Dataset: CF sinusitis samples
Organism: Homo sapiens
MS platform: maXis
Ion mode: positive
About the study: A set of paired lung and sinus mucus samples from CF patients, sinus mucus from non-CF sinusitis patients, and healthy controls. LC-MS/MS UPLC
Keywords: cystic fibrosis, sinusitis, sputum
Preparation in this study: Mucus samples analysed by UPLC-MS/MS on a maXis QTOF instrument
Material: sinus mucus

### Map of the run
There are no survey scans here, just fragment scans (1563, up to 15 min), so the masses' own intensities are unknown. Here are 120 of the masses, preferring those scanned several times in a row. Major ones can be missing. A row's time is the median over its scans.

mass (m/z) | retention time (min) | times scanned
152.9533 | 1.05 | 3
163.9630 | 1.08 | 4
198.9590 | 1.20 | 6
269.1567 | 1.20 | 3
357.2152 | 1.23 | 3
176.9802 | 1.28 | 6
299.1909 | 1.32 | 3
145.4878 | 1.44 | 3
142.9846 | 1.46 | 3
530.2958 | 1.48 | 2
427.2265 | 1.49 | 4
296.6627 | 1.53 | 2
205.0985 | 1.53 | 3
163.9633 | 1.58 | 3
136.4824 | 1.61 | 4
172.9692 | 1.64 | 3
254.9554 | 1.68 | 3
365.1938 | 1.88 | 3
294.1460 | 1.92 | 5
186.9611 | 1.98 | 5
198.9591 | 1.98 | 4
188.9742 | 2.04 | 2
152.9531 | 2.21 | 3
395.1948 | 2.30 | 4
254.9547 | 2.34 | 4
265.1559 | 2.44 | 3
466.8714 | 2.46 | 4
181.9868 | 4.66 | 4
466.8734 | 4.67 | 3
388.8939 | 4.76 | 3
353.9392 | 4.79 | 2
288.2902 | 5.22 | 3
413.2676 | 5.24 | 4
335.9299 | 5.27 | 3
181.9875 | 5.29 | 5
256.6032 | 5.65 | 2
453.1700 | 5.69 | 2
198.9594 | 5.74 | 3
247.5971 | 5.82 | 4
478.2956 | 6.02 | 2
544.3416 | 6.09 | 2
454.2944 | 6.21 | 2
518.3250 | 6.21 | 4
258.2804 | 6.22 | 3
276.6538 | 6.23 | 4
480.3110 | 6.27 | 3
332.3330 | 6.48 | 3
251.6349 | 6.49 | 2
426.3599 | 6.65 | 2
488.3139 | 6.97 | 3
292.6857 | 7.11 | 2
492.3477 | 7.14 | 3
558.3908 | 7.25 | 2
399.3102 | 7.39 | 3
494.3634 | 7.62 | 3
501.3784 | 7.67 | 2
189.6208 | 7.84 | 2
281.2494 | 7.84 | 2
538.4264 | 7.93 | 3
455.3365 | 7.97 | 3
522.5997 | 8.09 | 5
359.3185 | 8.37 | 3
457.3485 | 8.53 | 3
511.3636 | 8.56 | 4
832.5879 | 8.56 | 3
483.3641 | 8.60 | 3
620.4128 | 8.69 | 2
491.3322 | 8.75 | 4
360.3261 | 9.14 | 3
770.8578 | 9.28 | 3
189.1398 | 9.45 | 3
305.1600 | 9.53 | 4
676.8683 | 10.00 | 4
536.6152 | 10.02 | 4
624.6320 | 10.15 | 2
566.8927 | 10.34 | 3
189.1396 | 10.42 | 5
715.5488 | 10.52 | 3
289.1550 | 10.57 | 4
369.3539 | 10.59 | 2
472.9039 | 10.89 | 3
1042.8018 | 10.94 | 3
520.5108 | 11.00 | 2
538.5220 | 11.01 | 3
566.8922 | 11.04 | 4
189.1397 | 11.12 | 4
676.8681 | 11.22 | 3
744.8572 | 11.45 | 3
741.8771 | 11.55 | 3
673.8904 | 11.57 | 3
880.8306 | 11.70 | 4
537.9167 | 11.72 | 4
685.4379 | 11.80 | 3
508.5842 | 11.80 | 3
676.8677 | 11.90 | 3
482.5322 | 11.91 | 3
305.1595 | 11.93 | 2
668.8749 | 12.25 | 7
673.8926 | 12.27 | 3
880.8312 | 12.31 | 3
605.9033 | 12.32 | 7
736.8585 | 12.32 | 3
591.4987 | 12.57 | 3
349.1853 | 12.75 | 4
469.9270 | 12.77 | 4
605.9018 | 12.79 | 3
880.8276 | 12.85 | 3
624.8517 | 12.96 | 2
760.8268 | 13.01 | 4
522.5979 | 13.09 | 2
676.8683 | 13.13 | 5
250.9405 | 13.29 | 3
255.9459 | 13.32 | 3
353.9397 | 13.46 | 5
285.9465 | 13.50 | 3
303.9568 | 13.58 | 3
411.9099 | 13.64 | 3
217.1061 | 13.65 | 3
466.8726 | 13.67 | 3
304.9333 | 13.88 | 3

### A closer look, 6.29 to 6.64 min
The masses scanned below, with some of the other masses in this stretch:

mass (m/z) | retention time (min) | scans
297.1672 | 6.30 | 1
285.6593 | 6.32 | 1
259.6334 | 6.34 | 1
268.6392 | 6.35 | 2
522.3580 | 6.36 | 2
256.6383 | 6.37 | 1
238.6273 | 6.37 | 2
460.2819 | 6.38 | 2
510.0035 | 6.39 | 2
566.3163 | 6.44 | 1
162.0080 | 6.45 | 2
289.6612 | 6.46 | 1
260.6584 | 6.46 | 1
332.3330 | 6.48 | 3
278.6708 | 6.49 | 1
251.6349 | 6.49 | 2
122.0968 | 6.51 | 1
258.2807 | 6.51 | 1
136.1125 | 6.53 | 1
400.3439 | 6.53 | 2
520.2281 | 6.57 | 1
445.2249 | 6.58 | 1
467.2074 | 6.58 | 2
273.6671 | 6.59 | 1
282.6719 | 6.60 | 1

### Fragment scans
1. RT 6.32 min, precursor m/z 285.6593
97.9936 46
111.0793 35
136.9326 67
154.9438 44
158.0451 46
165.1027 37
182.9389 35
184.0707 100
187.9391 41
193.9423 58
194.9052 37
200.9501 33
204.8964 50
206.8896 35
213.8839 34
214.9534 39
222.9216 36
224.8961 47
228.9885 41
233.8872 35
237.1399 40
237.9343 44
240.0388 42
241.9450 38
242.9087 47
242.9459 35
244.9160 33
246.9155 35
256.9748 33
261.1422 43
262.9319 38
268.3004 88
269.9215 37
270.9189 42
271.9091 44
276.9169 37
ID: Likely inorganic or metal-containing ion.

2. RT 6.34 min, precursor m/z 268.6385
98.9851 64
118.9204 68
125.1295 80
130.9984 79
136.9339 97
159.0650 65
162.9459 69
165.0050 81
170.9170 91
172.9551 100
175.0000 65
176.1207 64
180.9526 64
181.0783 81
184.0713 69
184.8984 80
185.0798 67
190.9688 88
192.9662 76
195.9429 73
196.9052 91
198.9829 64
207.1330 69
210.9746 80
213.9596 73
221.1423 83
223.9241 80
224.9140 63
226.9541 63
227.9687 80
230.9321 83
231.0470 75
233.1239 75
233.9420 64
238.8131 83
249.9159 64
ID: Likely inorganic or metal-containing ion.

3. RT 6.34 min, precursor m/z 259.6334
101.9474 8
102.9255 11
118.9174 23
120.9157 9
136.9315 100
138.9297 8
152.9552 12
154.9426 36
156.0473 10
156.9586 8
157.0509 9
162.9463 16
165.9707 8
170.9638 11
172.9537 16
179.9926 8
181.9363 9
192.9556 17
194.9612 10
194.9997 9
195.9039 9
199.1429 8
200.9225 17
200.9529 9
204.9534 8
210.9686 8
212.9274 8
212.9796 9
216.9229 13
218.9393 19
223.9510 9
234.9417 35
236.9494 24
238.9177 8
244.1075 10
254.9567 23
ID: Likely inorganic or metal-containing ion.

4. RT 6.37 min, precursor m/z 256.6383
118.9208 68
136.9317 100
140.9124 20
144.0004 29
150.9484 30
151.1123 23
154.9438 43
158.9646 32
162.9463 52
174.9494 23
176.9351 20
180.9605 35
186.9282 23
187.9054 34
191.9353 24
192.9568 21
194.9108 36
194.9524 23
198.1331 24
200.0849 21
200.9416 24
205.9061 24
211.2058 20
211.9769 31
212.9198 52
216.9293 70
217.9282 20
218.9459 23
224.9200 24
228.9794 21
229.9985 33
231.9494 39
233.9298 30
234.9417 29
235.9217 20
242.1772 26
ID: Likely inorganic or metal-containing ion.

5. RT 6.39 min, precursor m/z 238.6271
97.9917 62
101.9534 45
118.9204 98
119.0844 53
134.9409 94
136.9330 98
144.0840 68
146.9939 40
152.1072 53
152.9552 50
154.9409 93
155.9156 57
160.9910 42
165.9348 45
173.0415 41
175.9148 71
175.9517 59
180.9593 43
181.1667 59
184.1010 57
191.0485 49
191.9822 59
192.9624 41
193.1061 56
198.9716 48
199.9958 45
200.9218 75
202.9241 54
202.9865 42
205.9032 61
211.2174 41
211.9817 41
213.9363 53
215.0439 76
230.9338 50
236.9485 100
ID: Likely inorganic or metal-containing ion.

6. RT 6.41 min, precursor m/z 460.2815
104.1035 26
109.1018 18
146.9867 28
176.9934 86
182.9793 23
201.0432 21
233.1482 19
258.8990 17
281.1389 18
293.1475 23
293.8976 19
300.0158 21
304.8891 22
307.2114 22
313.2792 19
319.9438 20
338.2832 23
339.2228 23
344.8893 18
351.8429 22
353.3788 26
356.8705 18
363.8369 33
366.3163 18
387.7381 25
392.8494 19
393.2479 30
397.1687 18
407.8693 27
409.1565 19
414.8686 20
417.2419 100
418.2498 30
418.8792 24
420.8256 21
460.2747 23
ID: Ion formula probably C21H44NNaO6P+. This scan alone may not settle the call. Much of the strong signal is not assigned to this ion.

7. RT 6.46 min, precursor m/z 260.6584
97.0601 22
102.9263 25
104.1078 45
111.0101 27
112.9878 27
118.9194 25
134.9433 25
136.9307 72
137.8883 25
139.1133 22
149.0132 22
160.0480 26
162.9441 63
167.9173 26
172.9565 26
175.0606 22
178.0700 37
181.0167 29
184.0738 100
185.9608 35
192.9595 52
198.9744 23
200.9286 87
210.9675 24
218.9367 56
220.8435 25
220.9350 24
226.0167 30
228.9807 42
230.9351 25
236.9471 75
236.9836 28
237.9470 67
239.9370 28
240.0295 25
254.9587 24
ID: Likely inorganic or metal-containing ion.

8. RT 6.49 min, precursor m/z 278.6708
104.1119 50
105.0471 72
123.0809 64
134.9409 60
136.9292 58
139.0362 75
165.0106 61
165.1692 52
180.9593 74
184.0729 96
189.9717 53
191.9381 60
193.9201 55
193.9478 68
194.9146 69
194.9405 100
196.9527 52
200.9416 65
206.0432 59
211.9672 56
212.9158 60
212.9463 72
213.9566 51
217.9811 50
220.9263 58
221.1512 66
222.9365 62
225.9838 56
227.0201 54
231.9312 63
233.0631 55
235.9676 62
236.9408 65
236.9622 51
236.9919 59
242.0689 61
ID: Likely inorganic or metal-containing ion.

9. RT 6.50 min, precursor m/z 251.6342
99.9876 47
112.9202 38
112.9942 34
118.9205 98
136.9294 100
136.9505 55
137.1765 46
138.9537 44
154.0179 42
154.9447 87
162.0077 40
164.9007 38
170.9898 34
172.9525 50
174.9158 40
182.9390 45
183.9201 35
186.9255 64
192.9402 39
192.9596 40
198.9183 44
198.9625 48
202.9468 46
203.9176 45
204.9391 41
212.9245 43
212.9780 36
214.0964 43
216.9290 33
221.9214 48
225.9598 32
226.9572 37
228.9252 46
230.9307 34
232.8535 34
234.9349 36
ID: Likely inorganic or metal-containing ion.

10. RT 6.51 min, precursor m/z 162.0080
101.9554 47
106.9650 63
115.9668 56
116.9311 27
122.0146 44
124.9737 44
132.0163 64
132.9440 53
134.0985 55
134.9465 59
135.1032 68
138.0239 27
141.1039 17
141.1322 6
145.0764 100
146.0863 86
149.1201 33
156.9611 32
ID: No confident formula. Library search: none.

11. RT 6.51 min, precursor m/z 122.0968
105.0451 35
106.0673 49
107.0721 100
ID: Composition C8H12N+; not identified further. This scan alone may not settle the call.

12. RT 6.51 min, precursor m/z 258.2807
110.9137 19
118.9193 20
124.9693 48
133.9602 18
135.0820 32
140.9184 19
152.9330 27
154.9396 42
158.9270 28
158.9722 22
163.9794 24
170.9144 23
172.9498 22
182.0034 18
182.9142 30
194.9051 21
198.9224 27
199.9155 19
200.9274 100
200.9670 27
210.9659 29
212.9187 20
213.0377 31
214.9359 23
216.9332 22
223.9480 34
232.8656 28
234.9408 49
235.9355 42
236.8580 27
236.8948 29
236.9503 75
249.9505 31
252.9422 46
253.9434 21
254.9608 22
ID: Ion formula probably C16H36NO+. This scan alone may not settle the call. Much of the strong signal is not assigned to this ion.

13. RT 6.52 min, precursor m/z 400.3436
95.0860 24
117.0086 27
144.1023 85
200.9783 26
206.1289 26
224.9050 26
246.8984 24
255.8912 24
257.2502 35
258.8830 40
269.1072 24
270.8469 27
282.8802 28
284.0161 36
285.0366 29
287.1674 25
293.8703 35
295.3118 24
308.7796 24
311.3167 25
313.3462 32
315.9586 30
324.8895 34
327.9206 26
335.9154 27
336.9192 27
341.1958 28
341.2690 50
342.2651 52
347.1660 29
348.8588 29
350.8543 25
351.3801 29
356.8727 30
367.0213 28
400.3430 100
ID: Ion formula probably C23H46NO4+. Much of the strong signal is not assigned to this ion.

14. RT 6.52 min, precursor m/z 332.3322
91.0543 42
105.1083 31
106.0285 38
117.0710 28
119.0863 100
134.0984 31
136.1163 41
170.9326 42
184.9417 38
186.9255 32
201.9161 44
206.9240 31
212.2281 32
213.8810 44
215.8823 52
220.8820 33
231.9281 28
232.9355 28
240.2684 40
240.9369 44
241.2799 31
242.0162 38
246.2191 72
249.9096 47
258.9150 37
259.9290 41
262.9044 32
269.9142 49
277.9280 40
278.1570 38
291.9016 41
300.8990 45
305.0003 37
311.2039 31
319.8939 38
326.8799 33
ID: Ion formula probably C23H42N+. This scan alone may not settle the call. Much of the strong signal is not assigned to this ion.

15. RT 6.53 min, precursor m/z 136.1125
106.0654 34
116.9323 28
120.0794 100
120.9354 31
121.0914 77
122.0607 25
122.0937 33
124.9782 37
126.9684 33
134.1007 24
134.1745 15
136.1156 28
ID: Composition C9H14N+; not identified further. This scan alone may not settle the call. Much of the strong signal is not assigned to this ion.

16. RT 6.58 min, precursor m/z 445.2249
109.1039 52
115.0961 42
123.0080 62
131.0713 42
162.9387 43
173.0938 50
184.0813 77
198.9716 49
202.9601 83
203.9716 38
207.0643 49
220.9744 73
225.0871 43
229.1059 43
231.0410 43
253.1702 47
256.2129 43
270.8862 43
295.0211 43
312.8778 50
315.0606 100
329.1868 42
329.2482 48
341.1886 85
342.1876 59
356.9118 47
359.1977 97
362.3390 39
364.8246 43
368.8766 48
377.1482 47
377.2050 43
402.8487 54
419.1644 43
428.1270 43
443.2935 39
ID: Ion formula probably C20H38NaO7S+. This scan alone may not settle the call. Much of the strong signal is not assigned to this ion.

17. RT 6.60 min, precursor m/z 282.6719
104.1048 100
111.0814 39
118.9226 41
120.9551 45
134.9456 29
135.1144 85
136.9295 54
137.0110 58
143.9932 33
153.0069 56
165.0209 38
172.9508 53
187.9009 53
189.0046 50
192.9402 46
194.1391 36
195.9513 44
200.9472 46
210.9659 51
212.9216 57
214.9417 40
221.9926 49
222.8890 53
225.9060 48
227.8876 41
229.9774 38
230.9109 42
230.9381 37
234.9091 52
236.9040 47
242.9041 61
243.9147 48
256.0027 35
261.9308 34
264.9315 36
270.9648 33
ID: Likely inorganic or metal-containing ion.

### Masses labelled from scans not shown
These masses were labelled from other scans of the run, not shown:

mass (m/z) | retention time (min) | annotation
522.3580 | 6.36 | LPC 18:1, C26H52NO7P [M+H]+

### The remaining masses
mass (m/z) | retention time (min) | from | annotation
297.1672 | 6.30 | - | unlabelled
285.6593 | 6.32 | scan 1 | probably an inorganic or metal-containing ion
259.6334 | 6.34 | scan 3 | probably an inorganic or metal-containing ion
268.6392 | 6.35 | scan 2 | probably an inorganic or metal-containing ion
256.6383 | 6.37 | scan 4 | probably an inorganic or metal-containing ion
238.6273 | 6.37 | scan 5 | probably an inorganic or metal-containing ion
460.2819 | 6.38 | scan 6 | tentatively C21H44NNaO6P+ (the spectrum may be mixed)
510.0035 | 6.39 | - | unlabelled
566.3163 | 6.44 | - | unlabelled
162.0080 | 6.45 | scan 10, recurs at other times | unlabelled (perhaps background, or a peak's tail)
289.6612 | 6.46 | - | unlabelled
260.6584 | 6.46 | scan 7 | probably an inorganic or metal-containing ion
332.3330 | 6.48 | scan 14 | tentatively C23H42N+ (the spectrum may be mixed)
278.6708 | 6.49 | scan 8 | probably an inorganic or metal-containing ion
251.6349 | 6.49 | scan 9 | probably an inorganic or metal-containing ion
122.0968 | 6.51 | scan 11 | probably C8H12N+
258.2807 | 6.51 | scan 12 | tentatively C16H36NO+ (the spectrum may be mixed)
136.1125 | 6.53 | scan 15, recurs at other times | probably C9H14N+ (the spectrum may be mixed) (perhaps background, or a peak's tail)
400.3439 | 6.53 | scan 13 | tentatively C23H46NO4+ (the spectrum may be mixed)
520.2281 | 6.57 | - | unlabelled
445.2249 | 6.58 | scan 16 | tentatively C20H38NaO7S+ (the spectrum may be mixed)
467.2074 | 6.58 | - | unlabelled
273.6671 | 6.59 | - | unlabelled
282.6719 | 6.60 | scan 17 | probably an inorganic or metal-containing ion